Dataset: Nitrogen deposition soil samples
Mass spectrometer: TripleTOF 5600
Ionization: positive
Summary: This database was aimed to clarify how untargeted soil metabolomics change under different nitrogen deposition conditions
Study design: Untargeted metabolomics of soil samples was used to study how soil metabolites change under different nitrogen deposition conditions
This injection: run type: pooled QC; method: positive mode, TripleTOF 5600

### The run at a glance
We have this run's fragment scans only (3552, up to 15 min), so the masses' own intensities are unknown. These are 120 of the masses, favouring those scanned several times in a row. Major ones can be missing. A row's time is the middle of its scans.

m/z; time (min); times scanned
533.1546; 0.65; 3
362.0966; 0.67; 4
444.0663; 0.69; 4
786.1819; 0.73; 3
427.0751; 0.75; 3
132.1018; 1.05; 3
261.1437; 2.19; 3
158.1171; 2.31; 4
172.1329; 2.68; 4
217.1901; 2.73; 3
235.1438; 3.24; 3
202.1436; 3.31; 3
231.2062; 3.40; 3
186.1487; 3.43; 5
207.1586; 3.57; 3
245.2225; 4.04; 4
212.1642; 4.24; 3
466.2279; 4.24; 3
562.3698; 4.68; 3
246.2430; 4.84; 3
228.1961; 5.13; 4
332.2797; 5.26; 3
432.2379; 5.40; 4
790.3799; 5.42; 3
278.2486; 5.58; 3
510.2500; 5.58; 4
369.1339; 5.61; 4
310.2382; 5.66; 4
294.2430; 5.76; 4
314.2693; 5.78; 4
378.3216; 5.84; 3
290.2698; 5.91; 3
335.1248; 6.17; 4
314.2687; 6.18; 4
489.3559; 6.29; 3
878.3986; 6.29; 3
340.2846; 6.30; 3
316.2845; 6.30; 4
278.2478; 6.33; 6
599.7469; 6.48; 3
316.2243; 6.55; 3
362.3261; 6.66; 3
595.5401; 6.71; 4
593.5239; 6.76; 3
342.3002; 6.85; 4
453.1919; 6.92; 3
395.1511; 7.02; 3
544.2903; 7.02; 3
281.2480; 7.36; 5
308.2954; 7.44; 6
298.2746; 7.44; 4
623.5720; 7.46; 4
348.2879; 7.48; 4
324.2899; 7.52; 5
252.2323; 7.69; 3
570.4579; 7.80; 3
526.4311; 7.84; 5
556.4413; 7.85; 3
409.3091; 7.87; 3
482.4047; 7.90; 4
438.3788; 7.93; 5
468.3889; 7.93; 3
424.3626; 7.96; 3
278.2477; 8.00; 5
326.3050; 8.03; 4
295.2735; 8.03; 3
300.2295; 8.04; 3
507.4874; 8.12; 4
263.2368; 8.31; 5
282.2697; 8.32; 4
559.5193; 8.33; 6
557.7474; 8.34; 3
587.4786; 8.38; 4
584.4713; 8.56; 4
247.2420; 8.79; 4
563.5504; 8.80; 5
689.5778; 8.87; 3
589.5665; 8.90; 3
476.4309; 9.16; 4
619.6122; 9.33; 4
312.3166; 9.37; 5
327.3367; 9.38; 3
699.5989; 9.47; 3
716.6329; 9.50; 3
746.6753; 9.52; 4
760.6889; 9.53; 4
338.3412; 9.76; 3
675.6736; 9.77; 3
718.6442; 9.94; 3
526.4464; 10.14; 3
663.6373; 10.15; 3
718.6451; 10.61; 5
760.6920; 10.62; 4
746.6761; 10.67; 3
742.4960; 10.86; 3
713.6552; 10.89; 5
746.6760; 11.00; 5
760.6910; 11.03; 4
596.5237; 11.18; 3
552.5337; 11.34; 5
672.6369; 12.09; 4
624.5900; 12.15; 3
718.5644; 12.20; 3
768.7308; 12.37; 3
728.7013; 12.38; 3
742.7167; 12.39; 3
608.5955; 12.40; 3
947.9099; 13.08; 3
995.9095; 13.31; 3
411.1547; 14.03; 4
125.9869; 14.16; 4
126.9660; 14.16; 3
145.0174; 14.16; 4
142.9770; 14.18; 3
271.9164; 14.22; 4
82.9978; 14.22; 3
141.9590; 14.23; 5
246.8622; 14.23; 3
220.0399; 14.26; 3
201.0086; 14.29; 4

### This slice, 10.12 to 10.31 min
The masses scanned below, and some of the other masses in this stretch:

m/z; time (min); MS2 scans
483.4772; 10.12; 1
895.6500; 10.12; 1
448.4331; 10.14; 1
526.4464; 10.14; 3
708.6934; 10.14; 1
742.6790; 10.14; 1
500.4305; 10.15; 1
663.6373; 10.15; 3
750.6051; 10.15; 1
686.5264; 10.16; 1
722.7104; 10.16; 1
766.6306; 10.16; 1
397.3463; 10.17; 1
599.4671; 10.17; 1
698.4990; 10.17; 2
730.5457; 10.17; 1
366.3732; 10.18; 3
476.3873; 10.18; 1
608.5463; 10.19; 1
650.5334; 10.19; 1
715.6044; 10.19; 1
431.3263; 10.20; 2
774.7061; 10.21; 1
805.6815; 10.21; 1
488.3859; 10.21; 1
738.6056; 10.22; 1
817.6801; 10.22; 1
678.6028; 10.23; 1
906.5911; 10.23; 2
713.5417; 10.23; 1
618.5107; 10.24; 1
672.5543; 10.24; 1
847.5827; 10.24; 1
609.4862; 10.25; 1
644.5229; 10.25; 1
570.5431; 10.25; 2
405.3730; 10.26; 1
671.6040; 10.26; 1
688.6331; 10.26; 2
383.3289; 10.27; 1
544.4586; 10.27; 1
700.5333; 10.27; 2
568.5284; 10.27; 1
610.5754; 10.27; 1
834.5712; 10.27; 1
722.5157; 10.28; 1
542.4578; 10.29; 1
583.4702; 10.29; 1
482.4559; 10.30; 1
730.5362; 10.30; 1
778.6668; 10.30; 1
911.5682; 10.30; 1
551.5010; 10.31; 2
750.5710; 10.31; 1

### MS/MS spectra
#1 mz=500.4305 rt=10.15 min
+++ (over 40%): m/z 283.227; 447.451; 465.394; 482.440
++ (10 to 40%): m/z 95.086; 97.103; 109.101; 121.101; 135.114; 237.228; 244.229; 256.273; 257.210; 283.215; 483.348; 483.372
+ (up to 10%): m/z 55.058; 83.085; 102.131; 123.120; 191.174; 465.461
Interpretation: Level 3: DG 12:0_14:1 | C29H54O5 | [M+NH4]+. Chain lengths come from the fragments; sn-positions and double-bond positions are open.
Peak formulas, by exact mass:
m/z 465.394 C29H53O4+ (H2O + NH3 lost)
m/z 283.227 C17H31O3+
m/z 257.210 C15H29O3+
m/z 244.229 C14H30NO2+
m/z 121.101 C9H13+
m/z 109.101 C8H13+
m/z 95.086 C7H11+
m/z 83.085 C6H11+

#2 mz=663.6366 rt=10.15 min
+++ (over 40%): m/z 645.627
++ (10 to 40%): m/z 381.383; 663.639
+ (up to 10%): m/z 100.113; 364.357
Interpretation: Ion C42H83N2O3+, likely [M+H]+ of C42H82N2O3; structure open. Class: Fatty Acyls.
Peak formulas, by exact mass:
m/z 663.639 C42H83N2O3+ (precursor)
m/z 645.627 C42H81N2O2+ (H2O lost)
m/z 381.383 C24H49N2O+
m/z 364.357 C24H46NO+
m/z 100.113 C6H14N+
Ranked candidates:
CCCCCCC(O)CCCCCCCCCCC(=O)NCCCCCCNC(=O)CCCCCCCCCCC(O)CCCCCC as [M+H-H2O]+ 0.06
CCCCCCCCC=CCCCCCCCC(=O)NCCCCCCNC(=O)CCCCCCCCCCC(O)CCCCCC as [M+H]+ (in silico) 0.06
other 0.88

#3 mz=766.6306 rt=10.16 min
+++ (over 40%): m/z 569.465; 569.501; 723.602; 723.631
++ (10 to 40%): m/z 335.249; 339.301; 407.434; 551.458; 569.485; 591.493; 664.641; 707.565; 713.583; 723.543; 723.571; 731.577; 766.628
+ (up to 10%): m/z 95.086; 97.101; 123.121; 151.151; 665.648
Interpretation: Low-mass fragments fit 97.101 C7H13+, 95.086 C7H11+. No confident formula. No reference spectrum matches.

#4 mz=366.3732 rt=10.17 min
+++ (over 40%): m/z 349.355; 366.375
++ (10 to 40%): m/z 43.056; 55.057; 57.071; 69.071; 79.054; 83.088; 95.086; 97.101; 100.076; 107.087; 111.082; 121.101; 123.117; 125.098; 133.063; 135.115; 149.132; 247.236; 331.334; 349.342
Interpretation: Tentative composition C24H48NO+.
Peak formulas, by exact mass:
m/z 366.375 C24H48NO+ (precursor)
m/z 331.334 C24H43+ (H2O + NH3 lost)
m/z 149.132 C11H17+
m/z 135.115 C10H15+
m/z 123.117 C9H15+
m/z 121.101 C9H13+
m/z 111.082 C7H11O+
m/z 107.087 C8H11+
m/z 100.076 C5H10NO+
m/z 97.101 C7H13+
m/z 95.086 C7H11+
m/z 79.054 C6H7+
m/z 69.071 C5H9+
m/z 57.071 C4H9+

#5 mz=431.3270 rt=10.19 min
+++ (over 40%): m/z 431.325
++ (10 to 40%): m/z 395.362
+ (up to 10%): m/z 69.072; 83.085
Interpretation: Composition C29H44NaO+; not identified further. This ion alone may not settle the call.

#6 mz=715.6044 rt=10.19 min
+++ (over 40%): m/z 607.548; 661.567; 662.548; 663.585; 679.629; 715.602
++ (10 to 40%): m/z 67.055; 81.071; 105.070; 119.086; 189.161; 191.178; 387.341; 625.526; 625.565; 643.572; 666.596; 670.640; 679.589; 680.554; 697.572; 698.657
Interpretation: Losses from the precursor: HCl to 679.629. Low-mass fragments fit 119.086 C9H11+, 81.071 C6H9+, 67.055 C5H7+. No confident formula. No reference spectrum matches.

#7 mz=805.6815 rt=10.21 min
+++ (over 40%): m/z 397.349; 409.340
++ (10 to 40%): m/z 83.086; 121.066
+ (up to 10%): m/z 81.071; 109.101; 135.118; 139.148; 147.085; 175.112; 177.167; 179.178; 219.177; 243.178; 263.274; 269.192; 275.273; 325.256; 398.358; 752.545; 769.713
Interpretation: Low-mass fragments fit 139.148 C10H19+, 135.118 C10H15+, 83.086 C6H11+. No confident formula. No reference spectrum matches.

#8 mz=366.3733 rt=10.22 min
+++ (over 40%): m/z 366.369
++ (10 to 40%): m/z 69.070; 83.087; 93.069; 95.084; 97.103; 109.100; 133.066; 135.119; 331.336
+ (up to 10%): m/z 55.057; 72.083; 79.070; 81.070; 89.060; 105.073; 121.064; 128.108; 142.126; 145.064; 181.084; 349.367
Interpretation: Losses from the precursor: H2O + NH3 to 331.336. Candidate ion formulas, none certain: C24H48NO+, score 0.60. If right, neutral C24H47NO, [M+H]+. Under C24H48NO+: assigned product ions: 331.336 C24H43+, 128.108 C7H14NO+, 109.100 C8H13+, 97.103 C7H13+, 93.069 C7H9+, 83.087 C6H11+, 81.070 C6H9+, 69.070 C5H9+. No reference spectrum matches.

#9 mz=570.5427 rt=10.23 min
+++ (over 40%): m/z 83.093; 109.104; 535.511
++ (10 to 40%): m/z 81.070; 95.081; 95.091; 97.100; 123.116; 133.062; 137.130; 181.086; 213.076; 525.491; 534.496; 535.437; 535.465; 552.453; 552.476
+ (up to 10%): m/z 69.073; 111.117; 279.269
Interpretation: Low-mass fragments fit 111.117 C8H15+, 97.100 C7H13+, 81.070 C6H9+. No confident formula. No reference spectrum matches.

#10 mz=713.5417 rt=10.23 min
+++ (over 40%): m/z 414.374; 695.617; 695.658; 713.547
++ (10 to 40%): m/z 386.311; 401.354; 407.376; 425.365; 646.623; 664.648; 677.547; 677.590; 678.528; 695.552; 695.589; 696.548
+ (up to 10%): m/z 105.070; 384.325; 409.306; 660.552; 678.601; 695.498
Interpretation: Tentative composition C40H74NO9+. What was isolated is the M+1 isotope of that ion.

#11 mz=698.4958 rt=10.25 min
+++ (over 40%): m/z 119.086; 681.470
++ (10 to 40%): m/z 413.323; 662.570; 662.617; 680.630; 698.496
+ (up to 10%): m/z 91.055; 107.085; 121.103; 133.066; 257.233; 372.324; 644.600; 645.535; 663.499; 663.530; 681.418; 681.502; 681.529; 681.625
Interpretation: Losses from the precursor: NH3 to 681.470. Low-mass fragments fit 119.086 C9H11+. No confident formula. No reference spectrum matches.

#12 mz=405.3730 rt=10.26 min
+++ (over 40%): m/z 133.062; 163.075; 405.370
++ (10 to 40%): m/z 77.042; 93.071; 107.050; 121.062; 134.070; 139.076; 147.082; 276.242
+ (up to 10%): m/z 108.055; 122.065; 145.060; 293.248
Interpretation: Low-mass fragments fit 145.060 C5H9N2O3+, 93.071 C7H9+. No confident formula. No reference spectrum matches.

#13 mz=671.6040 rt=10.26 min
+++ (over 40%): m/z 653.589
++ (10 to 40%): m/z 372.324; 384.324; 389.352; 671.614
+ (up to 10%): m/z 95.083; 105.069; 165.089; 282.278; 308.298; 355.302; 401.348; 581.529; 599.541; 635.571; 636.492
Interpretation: Tentative composition C40H80NO6+. What was isolated is the M+1 isotope of that ion.

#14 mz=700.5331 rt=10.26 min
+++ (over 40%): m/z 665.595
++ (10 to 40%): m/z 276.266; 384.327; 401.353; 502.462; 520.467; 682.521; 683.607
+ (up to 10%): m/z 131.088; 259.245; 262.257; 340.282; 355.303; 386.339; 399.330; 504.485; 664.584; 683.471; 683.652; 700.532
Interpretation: Tentative composition C39H74NO9+.
Peak formulas, by exact mass:
m/z 700.532 C39H74NO9+ (precursor)
m/z 682.521 C39H72NO8+ (H2O lost)
m/z 502.462 C33H60NO2+
m/z 384.327 C26H42NO+
m/z 355.303 C25H39O+
m/z 276.266 C19H34N+

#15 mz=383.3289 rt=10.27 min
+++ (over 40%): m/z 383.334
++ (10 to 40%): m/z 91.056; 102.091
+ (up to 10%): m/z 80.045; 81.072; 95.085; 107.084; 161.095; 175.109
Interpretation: [M+H]+ of C27H42O; best candidate, uncertain: 3,5-cholestadien-7-one, CC(C)CCCC(C)C1CCC2C3C(=O)C=C4C=CCCC4(C)C3CCC12C.
Peak formulas, by exact mass:
m/z 383.334 C27H43O+ (precursor)
m/z 161.095 C11H13O+
m/z 107.084 C8H11+
m/z 95.085 C7H11+
m/z 91.056 C7H7+
Ranked candidates for C27H42O [M+H]+:
3,5-cholestadien-7-one, CC(C)CCCC(C)C1CCC2C3C(=O)C=C4C=CCCC4(C)C3CCC12C 0.65
other 0.35

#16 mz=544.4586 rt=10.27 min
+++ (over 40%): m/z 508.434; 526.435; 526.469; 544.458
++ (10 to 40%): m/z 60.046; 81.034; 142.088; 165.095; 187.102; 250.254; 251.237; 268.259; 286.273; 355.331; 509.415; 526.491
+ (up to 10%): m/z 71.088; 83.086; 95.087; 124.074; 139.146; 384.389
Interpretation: Tentative composition C31H62NO6+. This ion alone may not settle the call.

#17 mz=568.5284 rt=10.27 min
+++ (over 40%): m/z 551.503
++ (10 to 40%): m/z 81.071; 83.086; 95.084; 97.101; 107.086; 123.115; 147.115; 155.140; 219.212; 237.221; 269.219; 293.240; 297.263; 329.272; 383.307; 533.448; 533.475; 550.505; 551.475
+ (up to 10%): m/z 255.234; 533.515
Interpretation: Ion C35H70NO4+, likely [M+NH4]+ of C35H66O4; structure open.
Peak formulas, by exact mass:
m/z 551.503 C35H67O4+ (NH3 lost)
m/z 329.272 C19H37O4+
m/z 255.234 C16H31O2+
m/z 237.221 C16H29O+
m/z 219.212 C16H27+
m/z 107.086 C8H11+
m/z 97.101 C7H13+
m/z 83.086 C6H11+
m/z 81.071 C6H9+
Ranked candidates for C35H66O4 [M+NH4]+:
2-[(Z)-pentadec-10-enoyl]oxyicosanoic acid, CCCCC=CCCCCCCCCC(=O)OC(CCCCCCCCCCCCCCCCCC)C(=O)O 0.07
2-[(Z)-heptadec-10-enoyl]oxyoctadecanoic acid, CCCCCCC=CCCCCCCCCC(=O)OC(CCCCCCCCCCCCCCCC)C(=O)O 0.07
7-[(Z)-octadec-9-enoyl]oxyheptadecanoic acid, CCCCCCCCC=CCCCCCCCC(=O)OC(CCCCCCCCCC)CCCCCC(=O)O 0.06
8-[(Z)-nonadec-9-enoyl]oxyhexadecanoic acid, CCCCCCCCCC=CCCCCCCCC(=O)OC(CCCCCCCC)CCCCCCC(=O)O 0.06
2-[(Z)-icos-11-enoyl]oxypentadecanoic acid, CCCCCCCCC=CCCCCCCCCCC(=O)OC(CCCCCCCCCCCCC)C(=O)O 0.05
other 0.69

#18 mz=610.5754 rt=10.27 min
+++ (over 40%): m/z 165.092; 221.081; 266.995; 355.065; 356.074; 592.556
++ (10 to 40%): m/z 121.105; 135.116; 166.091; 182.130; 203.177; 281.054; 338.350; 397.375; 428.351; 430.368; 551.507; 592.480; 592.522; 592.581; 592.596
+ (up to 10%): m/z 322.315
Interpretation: Tentative composition C38H76NO4+. A better scan would help confirm this.

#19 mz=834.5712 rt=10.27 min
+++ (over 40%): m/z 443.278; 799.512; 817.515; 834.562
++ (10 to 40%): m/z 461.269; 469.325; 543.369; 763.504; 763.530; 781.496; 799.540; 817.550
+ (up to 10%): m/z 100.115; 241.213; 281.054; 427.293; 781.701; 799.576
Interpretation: Losses from the precursor: NH3 to 817.550, H2O + NH3 to 799.540. No confident formula. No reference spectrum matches.

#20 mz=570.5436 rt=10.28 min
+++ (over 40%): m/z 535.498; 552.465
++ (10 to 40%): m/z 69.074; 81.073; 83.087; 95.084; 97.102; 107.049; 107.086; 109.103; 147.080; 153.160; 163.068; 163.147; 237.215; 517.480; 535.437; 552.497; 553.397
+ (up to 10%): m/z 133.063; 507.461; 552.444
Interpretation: Low-mass fragments fit 107.086 C8H11+, 97.102 C7H13+. No confident formula. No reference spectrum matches.

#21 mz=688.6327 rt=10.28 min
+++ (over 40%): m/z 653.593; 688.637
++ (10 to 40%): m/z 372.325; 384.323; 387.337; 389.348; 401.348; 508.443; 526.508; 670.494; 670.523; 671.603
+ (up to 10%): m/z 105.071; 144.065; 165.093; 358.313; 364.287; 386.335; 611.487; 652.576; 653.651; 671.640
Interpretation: Losses from the precursor: NH3 to 671.603, H2O + NH3 to 653.593. No confident formula. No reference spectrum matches.

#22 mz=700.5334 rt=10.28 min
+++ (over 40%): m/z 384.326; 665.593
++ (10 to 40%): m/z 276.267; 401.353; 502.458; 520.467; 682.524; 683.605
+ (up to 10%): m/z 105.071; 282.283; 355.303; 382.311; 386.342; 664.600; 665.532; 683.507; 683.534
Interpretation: Tentative composition C39H74NO9+.

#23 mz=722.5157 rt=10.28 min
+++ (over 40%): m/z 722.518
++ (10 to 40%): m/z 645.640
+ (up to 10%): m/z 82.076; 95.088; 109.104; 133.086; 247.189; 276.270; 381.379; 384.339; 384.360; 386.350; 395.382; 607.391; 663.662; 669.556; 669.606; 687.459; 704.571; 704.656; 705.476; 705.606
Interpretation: Tentative composition C39H73NNaO9+. This ion alone may not settle the call.

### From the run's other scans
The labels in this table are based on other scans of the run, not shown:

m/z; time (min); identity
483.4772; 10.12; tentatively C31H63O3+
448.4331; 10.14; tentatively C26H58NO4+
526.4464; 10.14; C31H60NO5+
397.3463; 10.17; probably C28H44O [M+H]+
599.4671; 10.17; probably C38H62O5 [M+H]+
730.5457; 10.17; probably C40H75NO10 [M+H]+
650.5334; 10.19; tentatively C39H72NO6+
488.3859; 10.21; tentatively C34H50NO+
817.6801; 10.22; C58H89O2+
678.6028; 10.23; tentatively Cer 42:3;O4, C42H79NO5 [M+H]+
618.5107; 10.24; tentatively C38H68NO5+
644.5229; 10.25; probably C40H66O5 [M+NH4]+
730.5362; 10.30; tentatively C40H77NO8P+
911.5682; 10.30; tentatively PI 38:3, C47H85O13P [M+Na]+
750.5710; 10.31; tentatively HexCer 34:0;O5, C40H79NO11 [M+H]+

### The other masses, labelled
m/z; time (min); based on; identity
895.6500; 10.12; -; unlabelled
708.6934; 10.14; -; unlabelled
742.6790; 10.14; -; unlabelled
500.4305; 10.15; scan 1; DG 12:0_14:1, C29H54O5 [M+NH4]+
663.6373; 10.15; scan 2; probably C42H82N2O3 [M+H]+
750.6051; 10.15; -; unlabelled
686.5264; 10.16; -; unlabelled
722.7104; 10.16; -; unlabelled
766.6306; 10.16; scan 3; unlabelled
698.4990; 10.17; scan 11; unlabelled
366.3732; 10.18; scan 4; tentatively C24H48NO+
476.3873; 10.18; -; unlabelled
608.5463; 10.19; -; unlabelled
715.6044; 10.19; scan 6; unlabelled
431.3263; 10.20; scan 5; probably C29H44NaO+
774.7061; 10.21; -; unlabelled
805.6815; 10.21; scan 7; unlabelled
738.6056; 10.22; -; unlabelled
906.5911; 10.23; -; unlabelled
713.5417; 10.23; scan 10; perhaps an isotope peak of C40H74NO9+
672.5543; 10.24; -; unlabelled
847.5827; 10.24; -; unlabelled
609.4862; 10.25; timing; probably [M+H-H2O]+ of the molecule that gives 644.5229 (C40H66O5)
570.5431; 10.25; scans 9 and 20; unlabelled
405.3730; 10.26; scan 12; unlabelled
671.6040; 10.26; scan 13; perhaps an isotope peak of C40H80NO6+
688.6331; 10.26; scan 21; unlabelled
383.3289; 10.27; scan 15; tentatively 3,5-cholestadien-7-one, C27H42O [M+H]+
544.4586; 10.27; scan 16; tentatively C31H62NO6+
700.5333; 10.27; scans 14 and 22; tentatively C39H74NO9+
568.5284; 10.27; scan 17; probably C35H66O4 [M+NH4]+
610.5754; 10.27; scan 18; tentatively C38H76NO4+
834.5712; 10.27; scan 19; unlabelled
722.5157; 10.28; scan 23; tentatively C39H73NNaO9+
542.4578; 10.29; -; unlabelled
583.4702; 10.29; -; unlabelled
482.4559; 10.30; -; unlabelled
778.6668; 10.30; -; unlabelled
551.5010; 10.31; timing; probably [M+H]+ of the molecule that gives 568.5284 (C35H66O4)

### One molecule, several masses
- At 10.25 min, 2 masses probably come from one molecule, C40H66O5: 644.5229 [M+NH4]+ and 609.4862 [M+H-H2O]+.
- At 10.27 min, 2 masses probably come from one molecule, C35H66O4: 568.5284 [M+NH4]+ and 551.5010 [M+H]+.